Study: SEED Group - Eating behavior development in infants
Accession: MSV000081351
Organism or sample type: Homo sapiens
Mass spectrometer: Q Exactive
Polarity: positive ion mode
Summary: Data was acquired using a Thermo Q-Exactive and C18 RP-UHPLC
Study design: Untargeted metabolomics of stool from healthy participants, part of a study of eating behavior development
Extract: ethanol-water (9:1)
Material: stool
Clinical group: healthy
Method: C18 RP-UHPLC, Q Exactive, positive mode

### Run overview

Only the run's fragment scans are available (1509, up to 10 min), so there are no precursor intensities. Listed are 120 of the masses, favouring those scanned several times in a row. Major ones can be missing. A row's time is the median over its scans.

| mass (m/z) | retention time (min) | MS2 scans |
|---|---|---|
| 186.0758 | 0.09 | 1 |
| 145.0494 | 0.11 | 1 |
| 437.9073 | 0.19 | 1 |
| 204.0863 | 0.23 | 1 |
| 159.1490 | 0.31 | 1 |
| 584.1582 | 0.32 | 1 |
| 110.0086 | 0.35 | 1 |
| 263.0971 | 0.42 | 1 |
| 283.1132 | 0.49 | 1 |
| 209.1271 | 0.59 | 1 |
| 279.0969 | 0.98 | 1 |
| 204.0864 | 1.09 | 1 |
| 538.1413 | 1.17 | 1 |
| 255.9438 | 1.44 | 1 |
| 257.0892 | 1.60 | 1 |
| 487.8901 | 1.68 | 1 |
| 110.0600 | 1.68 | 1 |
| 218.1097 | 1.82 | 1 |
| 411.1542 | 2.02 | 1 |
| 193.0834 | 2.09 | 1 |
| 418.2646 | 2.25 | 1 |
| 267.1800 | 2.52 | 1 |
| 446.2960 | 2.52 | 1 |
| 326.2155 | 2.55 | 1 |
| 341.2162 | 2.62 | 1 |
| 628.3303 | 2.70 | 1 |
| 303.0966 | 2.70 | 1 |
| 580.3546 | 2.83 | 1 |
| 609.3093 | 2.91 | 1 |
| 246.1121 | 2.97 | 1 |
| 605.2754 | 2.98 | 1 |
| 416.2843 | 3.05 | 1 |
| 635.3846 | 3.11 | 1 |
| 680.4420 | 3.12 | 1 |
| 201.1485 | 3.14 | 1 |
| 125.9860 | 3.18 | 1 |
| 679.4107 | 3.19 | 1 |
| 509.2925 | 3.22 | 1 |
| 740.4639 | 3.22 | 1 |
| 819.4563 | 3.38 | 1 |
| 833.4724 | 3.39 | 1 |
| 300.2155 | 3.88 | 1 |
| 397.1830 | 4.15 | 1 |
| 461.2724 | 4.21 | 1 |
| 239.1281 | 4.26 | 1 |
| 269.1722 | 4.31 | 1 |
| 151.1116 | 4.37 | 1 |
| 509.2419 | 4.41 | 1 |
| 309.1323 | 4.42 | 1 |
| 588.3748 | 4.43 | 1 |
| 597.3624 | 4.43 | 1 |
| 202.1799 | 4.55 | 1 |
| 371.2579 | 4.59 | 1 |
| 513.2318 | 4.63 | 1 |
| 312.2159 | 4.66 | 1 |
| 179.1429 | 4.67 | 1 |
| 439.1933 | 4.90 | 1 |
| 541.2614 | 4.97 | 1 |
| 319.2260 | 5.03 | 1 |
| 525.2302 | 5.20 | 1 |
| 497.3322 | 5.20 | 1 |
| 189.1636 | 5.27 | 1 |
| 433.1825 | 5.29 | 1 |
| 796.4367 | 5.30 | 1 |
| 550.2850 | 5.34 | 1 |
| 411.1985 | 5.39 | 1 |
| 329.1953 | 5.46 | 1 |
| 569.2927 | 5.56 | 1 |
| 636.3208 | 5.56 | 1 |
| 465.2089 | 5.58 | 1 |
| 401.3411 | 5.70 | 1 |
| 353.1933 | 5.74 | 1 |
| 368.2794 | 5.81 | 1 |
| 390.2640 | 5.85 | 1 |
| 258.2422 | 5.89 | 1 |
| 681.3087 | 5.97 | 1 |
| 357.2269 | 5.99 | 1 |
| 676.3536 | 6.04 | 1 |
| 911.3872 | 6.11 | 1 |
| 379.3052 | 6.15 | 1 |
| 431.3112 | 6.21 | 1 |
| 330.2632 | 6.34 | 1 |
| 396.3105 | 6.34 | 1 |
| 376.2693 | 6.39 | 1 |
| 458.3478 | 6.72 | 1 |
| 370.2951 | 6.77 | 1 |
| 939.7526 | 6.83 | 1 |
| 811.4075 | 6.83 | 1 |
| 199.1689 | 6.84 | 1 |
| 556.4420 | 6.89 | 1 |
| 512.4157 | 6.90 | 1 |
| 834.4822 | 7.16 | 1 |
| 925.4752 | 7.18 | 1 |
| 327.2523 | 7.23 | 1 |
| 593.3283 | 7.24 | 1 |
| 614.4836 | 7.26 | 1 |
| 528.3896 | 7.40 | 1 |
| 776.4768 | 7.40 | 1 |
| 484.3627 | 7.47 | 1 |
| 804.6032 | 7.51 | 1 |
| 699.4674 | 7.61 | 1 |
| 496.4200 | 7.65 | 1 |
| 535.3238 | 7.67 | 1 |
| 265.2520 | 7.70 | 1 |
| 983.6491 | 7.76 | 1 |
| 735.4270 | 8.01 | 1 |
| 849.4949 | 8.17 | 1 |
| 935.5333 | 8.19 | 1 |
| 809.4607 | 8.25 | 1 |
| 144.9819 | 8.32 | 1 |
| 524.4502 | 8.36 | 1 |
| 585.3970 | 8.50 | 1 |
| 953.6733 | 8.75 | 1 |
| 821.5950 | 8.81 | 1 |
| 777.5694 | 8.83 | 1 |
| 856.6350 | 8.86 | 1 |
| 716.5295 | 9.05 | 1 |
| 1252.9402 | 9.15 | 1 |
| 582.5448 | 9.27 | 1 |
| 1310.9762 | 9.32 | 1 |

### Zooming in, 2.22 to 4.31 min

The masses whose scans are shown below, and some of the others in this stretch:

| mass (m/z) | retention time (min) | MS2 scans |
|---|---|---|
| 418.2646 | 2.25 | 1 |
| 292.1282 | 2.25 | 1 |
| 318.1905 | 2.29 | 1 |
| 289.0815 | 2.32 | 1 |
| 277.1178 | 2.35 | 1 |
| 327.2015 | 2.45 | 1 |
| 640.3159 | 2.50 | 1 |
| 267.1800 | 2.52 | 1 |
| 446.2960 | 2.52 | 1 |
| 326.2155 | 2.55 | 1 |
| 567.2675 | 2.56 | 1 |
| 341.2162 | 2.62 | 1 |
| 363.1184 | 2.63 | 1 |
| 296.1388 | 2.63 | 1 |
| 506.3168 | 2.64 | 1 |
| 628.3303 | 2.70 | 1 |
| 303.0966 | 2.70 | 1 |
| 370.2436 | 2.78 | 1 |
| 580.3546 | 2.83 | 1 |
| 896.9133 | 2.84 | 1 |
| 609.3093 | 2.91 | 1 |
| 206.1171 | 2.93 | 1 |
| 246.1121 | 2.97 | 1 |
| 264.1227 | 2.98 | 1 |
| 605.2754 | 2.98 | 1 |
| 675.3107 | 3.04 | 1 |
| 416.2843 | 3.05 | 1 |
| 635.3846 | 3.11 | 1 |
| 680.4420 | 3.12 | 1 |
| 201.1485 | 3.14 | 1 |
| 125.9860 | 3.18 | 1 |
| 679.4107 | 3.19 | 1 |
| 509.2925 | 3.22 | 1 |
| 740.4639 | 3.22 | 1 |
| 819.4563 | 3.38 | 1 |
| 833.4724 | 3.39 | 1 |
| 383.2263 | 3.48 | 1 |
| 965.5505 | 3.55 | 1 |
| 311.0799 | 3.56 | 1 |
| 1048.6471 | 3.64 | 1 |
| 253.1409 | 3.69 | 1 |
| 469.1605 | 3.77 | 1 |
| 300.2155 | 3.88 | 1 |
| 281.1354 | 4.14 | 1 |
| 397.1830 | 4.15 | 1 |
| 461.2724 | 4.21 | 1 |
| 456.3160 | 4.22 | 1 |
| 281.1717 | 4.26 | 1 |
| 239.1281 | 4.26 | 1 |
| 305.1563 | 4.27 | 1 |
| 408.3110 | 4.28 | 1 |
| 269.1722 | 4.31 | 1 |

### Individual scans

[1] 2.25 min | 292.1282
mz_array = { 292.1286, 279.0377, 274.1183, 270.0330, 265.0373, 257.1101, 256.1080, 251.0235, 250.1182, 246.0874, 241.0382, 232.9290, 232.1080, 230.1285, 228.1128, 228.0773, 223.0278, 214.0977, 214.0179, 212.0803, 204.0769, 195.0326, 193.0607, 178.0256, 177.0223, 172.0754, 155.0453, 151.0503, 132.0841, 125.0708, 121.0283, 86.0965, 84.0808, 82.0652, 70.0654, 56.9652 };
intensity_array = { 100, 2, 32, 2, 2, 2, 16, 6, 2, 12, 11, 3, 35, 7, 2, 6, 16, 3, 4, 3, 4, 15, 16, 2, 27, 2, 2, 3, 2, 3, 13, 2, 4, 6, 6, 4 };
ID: Best ion formula, uncertain: C14H18N3O4+. Estimated probability 0.59.
Peak assignments: 70.0654 C4H8N+; 82.0652 C5H8N+; 84.0808 C5H10N+; 86.0965 C5H12N+; 121.0283 C7H5O2+; 125.0708 C6H9N2O+; 151.0503 C7H7N2O2+; 155.0453 C6H7N2O3+; 172.0754 C11H10NO+; 193.0607 C9H9N2O3+; 204.0769 C10H10N3O2+; 214.0977 C12H12N3O+; 228.0773 C12H10N3O2+; 228.1128 C13H14N3O+; 230.1285 C13H16N3O+; 232.1080 C12H14N3O2+; 246.0874 C12H12N3O3+; 250.1182 C12H16N3O3+; 256.1080 C14H14N3O2+; 274.1183 C14H16N3O3+; 292.1286 precursor

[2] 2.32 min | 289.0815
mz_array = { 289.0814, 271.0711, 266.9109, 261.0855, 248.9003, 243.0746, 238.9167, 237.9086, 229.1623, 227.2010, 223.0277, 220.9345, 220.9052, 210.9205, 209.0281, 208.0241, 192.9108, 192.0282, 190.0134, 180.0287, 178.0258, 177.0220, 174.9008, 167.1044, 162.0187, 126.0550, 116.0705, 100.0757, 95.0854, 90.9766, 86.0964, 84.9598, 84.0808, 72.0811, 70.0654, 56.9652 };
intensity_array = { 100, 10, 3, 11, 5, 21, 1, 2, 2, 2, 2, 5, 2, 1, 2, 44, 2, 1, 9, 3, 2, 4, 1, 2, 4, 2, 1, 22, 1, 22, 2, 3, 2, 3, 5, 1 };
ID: Best ion formula, uncertain: C14H13N2O5+.

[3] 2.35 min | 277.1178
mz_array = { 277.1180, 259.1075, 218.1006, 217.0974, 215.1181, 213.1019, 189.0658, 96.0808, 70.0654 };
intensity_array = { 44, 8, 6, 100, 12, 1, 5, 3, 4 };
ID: Ion C14H17N2O4+, likely [M+H]+ of C14H16N2O4; structure open. Estimated probability 0.91.
Candidates for C14H16N2O4 [M+H]+, with the chance of each: O=C(O)CC1Nc2c(O)cccc2C(=O)N2CCCC12 (in silico): 14%; none of these: 86%
Peak assignments: 189.0658 C10H9N2O2+; 215.1181 C13H15N2O+; 217.0974 C12H13N2O2+; 259.1075 C14H15N2O3+; 277.1180 precursor

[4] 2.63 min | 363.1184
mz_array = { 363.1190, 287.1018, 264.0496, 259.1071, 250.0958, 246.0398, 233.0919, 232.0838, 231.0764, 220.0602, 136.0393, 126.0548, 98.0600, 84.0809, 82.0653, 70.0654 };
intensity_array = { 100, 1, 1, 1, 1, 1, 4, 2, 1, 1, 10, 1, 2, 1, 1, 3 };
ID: Best ion formula, uncertain: C17H19N2O7+. Estimated probability 0.70.
Peak assignments: 70.0654 C4H8N+; 82.0653 C5H8N+; 84.0809 C5H10N+; 98.0600 C5H8NO+; 126.0548 C6H8NO2+; 136.0393 C7H6NO2+; 220.0602 C11H10NO4+; 231.0764 C12H11N2O3+; 232.0838 C12H12N2O3+•; 233.0919 C12H13N2O3+; 246.0398 C12H8NO5+; 259.1071 C14H15N2O3+; 264.0496 C12H10NO6+; 287.1018 C15H15N2O4+; 363.1190 precursor

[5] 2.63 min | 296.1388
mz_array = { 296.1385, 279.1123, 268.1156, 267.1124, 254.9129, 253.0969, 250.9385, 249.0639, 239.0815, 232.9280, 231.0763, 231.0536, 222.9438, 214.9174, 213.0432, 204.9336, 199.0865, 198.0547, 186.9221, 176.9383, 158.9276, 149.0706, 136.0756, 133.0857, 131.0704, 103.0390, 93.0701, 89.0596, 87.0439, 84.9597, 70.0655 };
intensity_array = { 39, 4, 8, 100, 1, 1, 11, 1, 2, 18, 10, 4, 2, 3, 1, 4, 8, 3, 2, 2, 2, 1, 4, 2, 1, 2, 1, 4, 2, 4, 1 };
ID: Ion C17H18N3O2+, likely [M+H]+ of C17H17N3O2; structure open. Estimated probability 0.83.
Candidates for C17H17N3O2 [M+H]+, with the chance of each: NCCc1nc2ccc(-c3ccc4c(c3)OCCO4)cc2[nH]1: 31%; NCCc1nc2ccc(-c3cccc4c3OCCO4)cc2[nH]1: 5%; none of these: 64%
Peak assignments: 199.0865 C12H11N2O+; 267.1124 C16H15N2O2+; 296.1385 precursor

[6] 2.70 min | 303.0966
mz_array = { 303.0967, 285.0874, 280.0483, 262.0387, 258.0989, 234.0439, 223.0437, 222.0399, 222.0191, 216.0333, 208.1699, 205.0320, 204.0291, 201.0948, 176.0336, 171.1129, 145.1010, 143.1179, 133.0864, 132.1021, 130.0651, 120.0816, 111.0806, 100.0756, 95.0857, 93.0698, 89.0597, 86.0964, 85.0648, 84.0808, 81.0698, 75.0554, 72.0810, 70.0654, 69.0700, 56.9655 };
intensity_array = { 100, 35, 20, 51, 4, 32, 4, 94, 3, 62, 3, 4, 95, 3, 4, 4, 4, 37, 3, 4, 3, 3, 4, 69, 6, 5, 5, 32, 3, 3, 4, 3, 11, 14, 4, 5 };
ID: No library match. Ranked ion formulas (unconfirmed): C15H15N2O5+, score 0.70. Top candidate: [M+H]+ of C15H14N2O5. If C15H15N2O5+: peaks explained: 285.0874 C15H13N2O4+, 222.0399 C10H8NO5+, 204.0291 C10H6NO4+, 176.0336 C9H6NO3+, 145.1010 C11H13+, 111.0806 C7H11O+, 100.0756 C5H10NO+, 95.0857 C7H11+, 93.0698 C7H9+, 89.0597 C4H9O2+, 81.0698 C6H9+, 70.0654 C4H8N+. Precursor loses H2O to 285.0874.

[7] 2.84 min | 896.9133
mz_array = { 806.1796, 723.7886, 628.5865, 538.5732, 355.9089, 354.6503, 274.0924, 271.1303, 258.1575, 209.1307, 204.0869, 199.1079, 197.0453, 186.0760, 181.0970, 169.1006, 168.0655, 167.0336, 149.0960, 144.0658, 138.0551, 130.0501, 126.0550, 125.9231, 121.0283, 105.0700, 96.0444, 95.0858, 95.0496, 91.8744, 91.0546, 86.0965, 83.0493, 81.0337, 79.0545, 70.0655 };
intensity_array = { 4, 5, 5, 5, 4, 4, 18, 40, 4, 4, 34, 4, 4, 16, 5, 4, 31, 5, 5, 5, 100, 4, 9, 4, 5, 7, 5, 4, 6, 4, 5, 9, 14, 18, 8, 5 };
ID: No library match. No confident formula. By mass alone: 168.0655 C8H10NO3+, 144.0658 C6H10NO3+, 138.0551 C7H8NO2+, 126.0550 C6H8NO2+, 105.0700 C8H9+, 96.0444 C5H6NO+, 95.0496 C6H7O+, 91.0546 C7H7+, 86.0965 C5H12N+, 83.0493 C5H7O+, 81.0337 C5H5O+, 79.0545 C6H7+, 70.0655 C4H8N+.

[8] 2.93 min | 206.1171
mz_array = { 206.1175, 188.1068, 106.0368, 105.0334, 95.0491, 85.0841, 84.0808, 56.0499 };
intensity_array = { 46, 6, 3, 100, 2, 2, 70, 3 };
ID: Ion C12H16NO2+, likely [M+H]+ of C12H15NO2; structure open. Estimated probability 1.00. Class: Benzene and substituted derivatives.
Candidates for C12H15NO2 [M+H]+, with the chance of each: [2-(hydroxymethyl)pyrrolidin-1-yl]-phenylmethanone, O=C(c1ccccc1)N1CCCC1CO: 18%; none of these: 82%
Peak assignments: 84.0808 C5H10N+; 105.0334 C7H5O+; 188.1068 C12H14NO+; 206.1175 precursor

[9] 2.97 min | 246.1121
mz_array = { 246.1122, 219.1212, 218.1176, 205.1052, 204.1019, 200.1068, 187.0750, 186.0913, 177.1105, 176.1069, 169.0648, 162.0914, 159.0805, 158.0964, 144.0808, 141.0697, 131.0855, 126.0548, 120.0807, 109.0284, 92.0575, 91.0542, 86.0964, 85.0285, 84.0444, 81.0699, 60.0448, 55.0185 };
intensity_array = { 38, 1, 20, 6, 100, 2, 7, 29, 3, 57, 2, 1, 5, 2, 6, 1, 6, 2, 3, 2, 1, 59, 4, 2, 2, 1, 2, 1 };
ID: Composition C14H16NO3+; not identified further. Estimated probability 1.00.
Peak assignments: 91.0542 C7H7+; 131.0855 C10H11+; 144.0808 C10H10N+; 159.0805 C11H11O+; 176.1069 C11H14NO+; 186.0913 C12H12NO+; 187.0750 C12H11O2+; 204.1019 C12H14NO2+; 218.1176 C13H16NO2+; 246.1122 precursor

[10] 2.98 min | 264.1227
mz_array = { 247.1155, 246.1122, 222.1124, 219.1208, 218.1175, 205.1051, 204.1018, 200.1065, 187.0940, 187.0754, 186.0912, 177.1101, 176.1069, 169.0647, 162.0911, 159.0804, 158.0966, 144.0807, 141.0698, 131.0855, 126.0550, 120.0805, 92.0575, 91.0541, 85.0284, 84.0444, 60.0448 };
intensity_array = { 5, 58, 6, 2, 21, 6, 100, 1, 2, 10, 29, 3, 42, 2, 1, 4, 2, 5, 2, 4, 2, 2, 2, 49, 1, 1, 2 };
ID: [M+H]+ of C14H17NO4, probably 5-acetamido-4-oxo-6-phenylhexanoic acid, CC(=O)NC(Cc1ccccc1)C(=O)CCC(=O)O. Estimated probability 0.71.
Candidates for C14H17NO4 [M+H]+, with the chance of each: 5-acetamido-4-oxo-6-phenylhexanoic acid, CC(=O)NC(Cc1ccccc1)C(=O)CCC(=O)O: 71%; none of these: 29%
Peak assignments: 91.0541 C7H7+ benzyl/tropylium; 144.0807 C10H10N+; 159.0804 C11H11O+; 176.1069 C11H14NO+; 186.0912 C12H12NO+; 187.0754 C12H11O2+; 204.1018 C12H14NO2+ (piece *CC(=O)C(Cc1ccccc1)NC(C)=O); 218.1175 C13H16NO2+; 222.1124 C12H16NO3+; 246.1122 C14H16NO3+

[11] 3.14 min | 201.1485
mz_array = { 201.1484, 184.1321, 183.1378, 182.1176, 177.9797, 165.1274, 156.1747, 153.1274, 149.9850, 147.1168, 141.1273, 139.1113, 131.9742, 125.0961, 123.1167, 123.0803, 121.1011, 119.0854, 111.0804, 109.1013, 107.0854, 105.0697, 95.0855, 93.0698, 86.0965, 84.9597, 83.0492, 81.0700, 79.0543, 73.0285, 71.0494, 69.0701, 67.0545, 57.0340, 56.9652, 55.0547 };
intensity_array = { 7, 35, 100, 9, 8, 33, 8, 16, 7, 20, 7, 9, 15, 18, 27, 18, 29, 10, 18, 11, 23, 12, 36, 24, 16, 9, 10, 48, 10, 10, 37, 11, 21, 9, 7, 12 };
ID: Precursor ion composition C11H21O3+; no structure assigned.
Peak assignments: 55.0547 C4H7+; 57.0340 C3H5O+; 67.0545 C5H7+; 69.0701 C5H9+; 71.0494 C4H7O+; 73.0285 C3H5O2+; 79.0543 C6H7+; 81.0700 C6H9+; 83.0492 C5H7O+; 93.0698 C7H9+; 95.0855 C7H11+; 105.0697 C8H9+; 107.0854 C8H11+; 109.1013 C8H13+; 111.0804 C7H11O+; 119.0854 C9H11+; 123.0803 C8H11O+; 123.1167 C9H15+; 125.0961 C8H13O+; 139.1113 C9H15O+; 141.1273 C9H17O+; 147.1168 C11H15+; 153.1274 C10H17O+; 165.1274 C11H17O+; 183.1378 C11H19O2+; 201.1484 precursor

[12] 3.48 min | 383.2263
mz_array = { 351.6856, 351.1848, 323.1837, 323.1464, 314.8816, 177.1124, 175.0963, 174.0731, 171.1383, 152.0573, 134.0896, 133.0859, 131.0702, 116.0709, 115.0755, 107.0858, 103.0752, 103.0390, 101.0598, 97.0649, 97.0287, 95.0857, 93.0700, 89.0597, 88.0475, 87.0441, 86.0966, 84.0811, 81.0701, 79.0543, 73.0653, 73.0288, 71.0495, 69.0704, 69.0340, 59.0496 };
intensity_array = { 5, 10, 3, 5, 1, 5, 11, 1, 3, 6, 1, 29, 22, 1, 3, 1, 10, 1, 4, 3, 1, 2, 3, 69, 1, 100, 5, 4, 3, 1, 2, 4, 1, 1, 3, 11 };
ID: Ion C17H35O9+, likely [M+H]+ of C17H34O9; structure open. Estimated probability 0.91.
Candidates for C17H34O9 [M+H]+, with the chance of each: COCCOCCOCCOCCOCCOCCOCCC(=O)OC: 13%; 2-methoxy-1,4,7,10,13,16,19,22-octaoxacyclotetracosane, COC1COCCOCCOCCOCCOCCOCCOCCO1: 6%; none of these: 81%
Peak assignments: 59.0496 C3H7O+; 87.0441 C4H7O2+; 89.0597 C4H9O2+; 103.0752 C5H11O2+; 131.0702 C6H11O3+; 175.0963 C8H15O4+; 177.1124 C8H17O4+

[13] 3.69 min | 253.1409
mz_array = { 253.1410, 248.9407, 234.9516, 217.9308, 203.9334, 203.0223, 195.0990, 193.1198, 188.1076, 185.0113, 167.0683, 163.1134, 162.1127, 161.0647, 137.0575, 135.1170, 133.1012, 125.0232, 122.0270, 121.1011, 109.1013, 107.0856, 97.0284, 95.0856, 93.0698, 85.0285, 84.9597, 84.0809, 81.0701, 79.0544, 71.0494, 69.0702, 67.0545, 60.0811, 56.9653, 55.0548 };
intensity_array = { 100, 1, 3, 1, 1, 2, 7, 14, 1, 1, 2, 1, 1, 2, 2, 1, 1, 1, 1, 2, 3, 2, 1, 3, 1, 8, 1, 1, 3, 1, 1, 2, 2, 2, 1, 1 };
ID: Ion C12H22NaO4+, likely [M+Na]+ of C12H22O4; structure open. Estimated probability 0.92.
Peak assignments: 55.0548 C4H7+; 67.0545 C5H7+; 69.0702 C5H9+; 71.0494 C4H7O+; 79.0544 C6H7+; 81.0701 C6H9+; 85.0285 C4H5O2+; 93.0698 C7H9+; 95.0856 C7H11+; 97.0284 C5H5O2+; 107.0856 C8H11+; 109.1013 C8H13+; 135.1170 C10H15+; 137.0575 C6H10NaO2+; 167.0683 C7H12NaO3+; 193.1198 C10H18NaO2+; 195.0990 C9H16NaO3+; 253.1410 precursor

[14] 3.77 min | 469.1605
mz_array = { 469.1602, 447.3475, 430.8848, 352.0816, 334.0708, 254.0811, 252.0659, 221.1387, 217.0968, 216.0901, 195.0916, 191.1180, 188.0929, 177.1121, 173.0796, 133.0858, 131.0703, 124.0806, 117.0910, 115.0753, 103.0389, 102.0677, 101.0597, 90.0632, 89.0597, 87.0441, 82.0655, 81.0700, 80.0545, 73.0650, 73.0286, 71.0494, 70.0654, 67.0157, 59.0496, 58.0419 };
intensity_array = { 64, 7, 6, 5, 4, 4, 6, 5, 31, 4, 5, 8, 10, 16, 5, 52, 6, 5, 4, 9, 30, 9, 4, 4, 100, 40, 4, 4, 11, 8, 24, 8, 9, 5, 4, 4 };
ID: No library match. Ranked ion formulas (unconfirmed): C24H25N2O8+, score 0.25. By mass alone: 131.0703 C6H11O3+, 115.0753 C6H11O2+, 103.0389 C4H7O3+, 89.0597 C4H9O2+, 87.0441 C4H7O2+, 73.0650 C4H9O+, 73.0286 C3H5O2+, 71.0494 C4H7O+, 70.0654 C4H8N+.

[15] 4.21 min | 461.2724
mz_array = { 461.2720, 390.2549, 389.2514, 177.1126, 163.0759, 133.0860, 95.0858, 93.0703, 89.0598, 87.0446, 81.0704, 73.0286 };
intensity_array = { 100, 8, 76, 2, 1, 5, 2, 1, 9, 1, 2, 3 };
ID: Tentatively CCCCCCOCCOCCOCCOCCOCCOCCOCCC(=O)O or a related isomer (C21H42O9, [M+Na]+). Estimated probability 0.51. Class: Carboxylic acids and derivatives.
Candidates for C21H42O9 [M+Na]+, with the chance of each: CCCCCCOCCOCCOCCOCCOCCOCCOCCC(=O)O: 38%; CC(O)COC(C)COC(C)COC(C)COC(C)COC(C)COCCC(=O)O: 17%; CC(O)COC(C)COC(C)COC(C)COC(C)COC(C)COC(C)C(=O)O (in silico): 3%; none of these: 42%
Peak assignments: 89.0598 C4H9O2+; 461.2720 precursor

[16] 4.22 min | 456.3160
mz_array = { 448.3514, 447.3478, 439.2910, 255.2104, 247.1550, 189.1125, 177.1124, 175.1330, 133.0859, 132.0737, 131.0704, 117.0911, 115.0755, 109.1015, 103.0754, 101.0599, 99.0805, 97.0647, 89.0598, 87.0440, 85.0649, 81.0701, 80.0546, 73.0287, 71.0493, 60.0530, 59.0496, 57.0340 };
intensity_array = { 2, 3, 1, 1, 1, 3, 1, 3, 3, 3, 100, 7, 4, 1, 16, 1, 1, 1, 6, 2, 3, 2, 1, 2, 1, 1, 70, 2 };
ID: Comes out with scan 15, and together they fit one molecule, C21H42O9, as [M+Na]+ there and [M+NH4]+ here. The ion is then C21H46NO9+.
Candidates for C21H42O9 [M+NH4]+, with the chance of each: CC(O)COC(C)COC(C)COC(C)COC(C)COC(C)COC(C)C(=O)O (in silico): 15%; CC(O)COC(C)COC(C)COC(C)COC(C)COC(C)COCCC(=O)O: 5%; none of these: 80%
Peak assignments: 59.0496 C3H7O+; 89.0598 C4H9O2+; 103.0754 C5H11O2+; 115.0755 C6H11O2+; 117.0911 C6H13O2+; 131.0704 C6H11O3+

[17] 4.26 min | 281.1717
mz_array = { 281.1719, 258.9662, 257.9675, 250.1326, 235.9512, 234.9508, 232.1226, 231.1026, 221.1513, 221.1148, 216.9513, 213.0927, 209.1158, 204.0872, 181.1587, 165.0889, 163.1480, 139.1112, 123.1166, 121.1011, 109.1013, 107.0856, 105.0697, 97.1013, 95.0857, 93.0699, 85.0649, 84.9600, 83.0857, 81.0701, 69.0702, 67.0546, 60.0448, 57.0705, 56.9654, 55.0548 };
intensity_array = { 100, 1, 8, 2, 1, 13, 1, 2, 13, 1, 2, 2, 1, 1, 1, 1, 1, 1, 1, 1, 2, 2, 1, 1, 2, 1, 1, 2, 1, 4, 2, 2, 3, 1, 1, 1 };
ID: Ion C14H26NaO4+, likely [M+Na]+ of C14H26O4; structure open.

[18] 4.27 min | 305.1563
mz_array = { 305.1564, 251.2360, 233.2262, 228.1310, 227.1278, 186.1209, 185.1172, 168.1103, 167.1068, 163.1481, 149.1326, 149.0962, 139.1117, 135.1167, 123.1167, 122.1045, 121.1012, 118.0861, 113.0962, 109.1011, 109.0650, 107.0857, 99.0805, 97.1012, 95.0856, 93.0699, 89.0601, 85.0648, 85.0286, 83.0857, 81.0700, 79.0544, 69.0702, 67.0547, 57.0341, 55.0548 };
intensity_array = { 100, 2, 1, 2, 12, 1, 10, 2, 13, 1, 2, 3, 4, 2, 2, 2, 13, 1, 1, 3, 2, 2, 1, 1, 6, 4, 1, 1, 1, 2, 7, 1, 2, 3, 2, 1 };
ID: Tentatively Hexaethylene glycol, OCCOCCOCCOCCOCCOCCO (C12H26O7, [M+Na]+). Another ion of the same compound would help confirm this. Estimated probability 0.67.
Peak assignments: 55.0548 C4H7+; 57.0341 C3H5O+; 67.0547 C5H7+; 69.0702 C5H9+; 79.0544 C6H7+; 81.0700 C6H9+; 83.0857 C6H11+; 85.0286 C4H5O2+; 85.0648 C5H9O+; 89.0601 C4H9O2+; 93.0699 C7H9+; 95.0856 C7H11+; 97.1012 C7H13+; 99.0805 C6H11O+; 107.0857 C8H11+; 109.0650 C7H9O+; 109.1011 C8H13+; 123.1167 C9H15+; 135.1167 C10H15+; 139.1117 C9H15O+; 149.0962 C10H13O+; 149.1326 C11H17+; 163.1481 C12H19+; 167.1068 C10H15O2+; 185.1172 C10H17O3+; 227.1278 C12H19O4+; 305.1564 precursor

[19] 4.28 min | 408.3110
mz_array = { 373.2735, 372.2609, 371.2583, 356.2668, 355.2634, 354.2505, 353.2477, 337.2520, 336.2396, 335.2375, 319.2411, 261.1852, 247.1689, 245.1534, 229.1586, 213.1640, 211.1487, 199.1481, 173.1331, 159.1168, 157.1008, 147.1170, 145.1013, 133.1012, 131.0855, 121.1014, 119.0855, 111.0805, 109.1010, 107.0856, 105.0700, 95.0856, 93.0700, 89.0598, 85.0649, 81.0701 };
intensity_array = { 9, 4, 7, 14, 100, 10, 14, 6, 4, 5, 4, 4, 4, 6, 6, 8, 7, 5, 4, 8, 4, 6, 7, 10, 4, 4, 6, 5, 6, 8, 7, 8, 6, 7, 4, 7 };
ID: Tentatively 7alpha-hydroxy-3-oxo-5beta-cholan-24-oate, CC(CCC(=O)O)C1CCC2C3C(O)CC4CC(=O)CCC4(C)C3CCC12C or a related isomer (C24H38O4, [M+NH4]+). Estimated probability 0.66. Class: Steroids and steroid derivatives.
Peak assignments: 81.0701 C6H9+; 85.0649 C5H9O+; 93.0700 C7H9+; 95.0856 C7H11+; 105.0700 C8H9+; 107.0856 C8H11+; 109.1010 C8H13+; 111.0805 C7H11O+; 119.0855 C9H11+; 131.0855 C10H11+; 145.1013 C11H13+; 147.1170 C11H15+; 159.1168 C12H15+; 173.1331 C13H17+; 199.1481 C15H19+; 211.1487 C16H19+; 213.1640 C16H21+; 247.1689 C16H23O2+; 261.1852 C17H25O2+; 319.2411 C24H31+; 337.2520 C24H33O+; 355.2634 C24H35O2+; 373.2735 C24H37O3+

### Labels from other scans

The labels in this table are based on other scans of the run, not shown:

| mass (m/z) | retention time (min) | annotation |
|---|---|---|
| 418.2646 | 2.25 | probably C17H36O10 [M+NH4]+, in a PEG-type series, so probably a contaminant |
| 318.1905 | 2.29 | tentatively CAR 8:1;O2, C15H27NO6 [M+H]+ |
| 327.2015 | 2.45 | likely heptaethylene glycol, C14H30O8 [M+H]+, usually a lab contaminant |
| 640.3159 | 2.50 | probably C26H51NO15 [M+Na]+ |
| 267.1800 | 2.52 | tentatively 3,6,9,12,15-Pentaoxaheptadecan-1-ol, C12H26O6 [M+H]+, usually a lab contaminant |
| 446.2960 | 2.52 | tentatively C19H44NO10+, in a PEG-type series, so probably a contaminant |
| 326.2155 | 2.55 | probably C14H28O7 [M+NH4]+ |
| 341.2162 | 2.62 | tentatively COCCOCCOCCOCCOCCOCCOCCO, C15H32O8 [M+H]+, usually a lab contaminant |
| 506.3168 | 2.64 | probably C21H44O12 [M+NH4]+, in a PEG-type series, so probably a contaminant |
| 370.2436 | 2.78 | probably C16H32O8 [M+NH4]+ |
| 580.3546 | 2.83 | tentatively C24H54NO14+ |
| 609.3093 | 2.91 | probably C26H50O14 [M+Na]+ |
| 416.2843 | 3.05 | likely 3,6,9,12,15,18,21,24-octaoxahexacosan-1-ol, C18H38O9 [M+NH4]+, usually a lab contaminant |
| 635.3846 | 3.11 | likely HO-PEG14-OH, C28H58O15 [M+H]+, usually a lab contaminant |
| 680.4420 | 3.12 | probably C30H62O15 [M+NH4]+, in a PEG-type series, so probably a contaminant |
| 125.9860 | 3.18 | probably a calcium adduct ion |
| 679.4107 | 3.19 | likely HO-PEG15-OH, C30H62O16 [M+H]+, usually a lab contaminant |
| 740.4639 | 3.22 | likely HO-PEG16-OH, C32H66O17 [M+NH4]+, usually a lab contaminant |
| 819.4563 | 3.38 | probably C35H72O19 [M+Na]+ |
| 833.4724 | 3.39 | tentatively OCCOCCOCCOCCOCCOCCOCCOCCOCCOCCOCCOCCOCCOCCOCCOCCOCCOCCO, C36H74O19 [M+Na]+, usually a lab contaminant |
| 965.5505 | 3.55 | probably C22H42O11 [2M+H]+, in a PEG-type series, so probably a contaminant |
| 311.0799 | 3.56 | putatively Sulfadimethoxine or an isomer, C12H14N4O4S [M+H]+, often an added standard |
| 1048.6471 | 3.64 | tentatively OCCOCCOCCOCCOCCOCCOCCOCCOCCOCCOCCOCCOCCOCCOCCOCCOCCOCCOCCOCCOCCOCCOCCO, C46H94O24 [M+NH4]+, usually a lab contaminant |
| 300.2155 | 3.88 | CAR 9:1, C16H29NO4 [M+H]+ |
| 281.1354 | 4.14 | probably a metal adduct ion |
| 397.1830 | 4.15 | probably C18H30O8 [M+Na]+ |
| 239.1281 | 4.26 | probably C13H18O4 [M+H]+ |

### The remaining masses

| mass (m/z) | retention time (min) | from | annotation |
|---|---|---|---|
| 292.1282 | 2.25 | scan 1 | tentatively C14H18N3O4+ |
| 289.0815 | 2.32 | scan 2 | tentatively C14H13N2O5+ |
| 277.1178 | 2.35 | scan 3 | probably C14H16N2O4 [M+H]+ |
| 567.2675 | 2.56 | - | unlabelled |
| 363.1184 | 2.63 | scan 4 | tentatively C17H19N2O7+ |
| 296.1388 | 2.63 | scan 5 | probably C17H17N3O2 [M+H]+ |
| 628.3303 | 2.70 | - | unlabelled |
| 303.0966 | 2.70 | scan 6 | unlabelled |
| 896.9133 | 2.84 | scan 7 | unlabelled |
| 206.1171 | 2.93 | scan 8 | probably C12H15NO2 [M+H]+ |
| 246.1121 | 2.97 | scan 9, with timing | probably [M+H-H2O]+ of the molecule that gives 264.1227 (likely 5-acetamido-4-oxo-6-phenylhexanoic acid) |
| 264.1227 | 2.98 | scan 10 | likely 5-acetamido-4-oxo-6-phenylhexanoic acid, C14H17NO4 [M+H]+ |
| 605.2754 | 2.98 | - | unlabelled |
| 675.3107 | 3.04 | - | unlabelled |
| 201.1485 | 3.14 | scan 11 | C11H21O3+ |
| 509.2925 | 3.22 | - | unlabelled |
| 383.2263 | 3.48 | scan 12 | probably C17H34O9 [M+H]+ |
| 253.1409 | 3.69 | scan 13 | probably C12H22O4 [M+Na]+ |
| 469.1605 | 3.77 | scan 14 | unlabelled |
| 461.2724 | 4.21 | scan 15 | tentatively CCCCCCOCCOCCOCCOCCOCCOCCOCCC(=O)O or an isomer, C21H42O9 [M+Na]+, usually a lab contaminant |
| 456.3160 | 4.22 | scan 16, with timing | probably [M+NH4]+ of the molecule that gives 461.2724 (tentatively CCCCCCOCCOCCOCCOCCOCCOCCOCCC(=O)O or an isomer), usually a lab contaminant |
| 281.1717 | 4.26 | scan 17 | probably C14H26O4 [M+Na]+ |
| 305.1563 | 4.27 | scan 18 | tentatively Hexaethylene glycol, C12H26O7 [M+Na]+, usually a lab contaminant |
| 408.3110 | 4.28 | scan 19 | tentatively 7alpha-hydroxy-3-oxo-5beta-cholan-24-oate or an isomer, C24H38O4 [M+NH4]+ |
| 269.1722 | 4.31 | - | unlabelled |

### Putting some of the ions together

- At 2.98 min, 2 masses probably come from one molecule, likely 5-acetamido-4-oxo-6-phenylhexanoic acid (C14H17NO4): 264.1227 [M+H]+ and 246.1121 [M+H-H2O]+.
- At 4.21 min, 2 masses probably come from one molecule, tentatively CCCCCCOCCOCCOCCOCCOCCOCCOCCC(=O)O or an isomer (C21H42O9), usually a lab contaminant: 461.2724 [M+Na]+ and 456.3160 [M+NH4]+.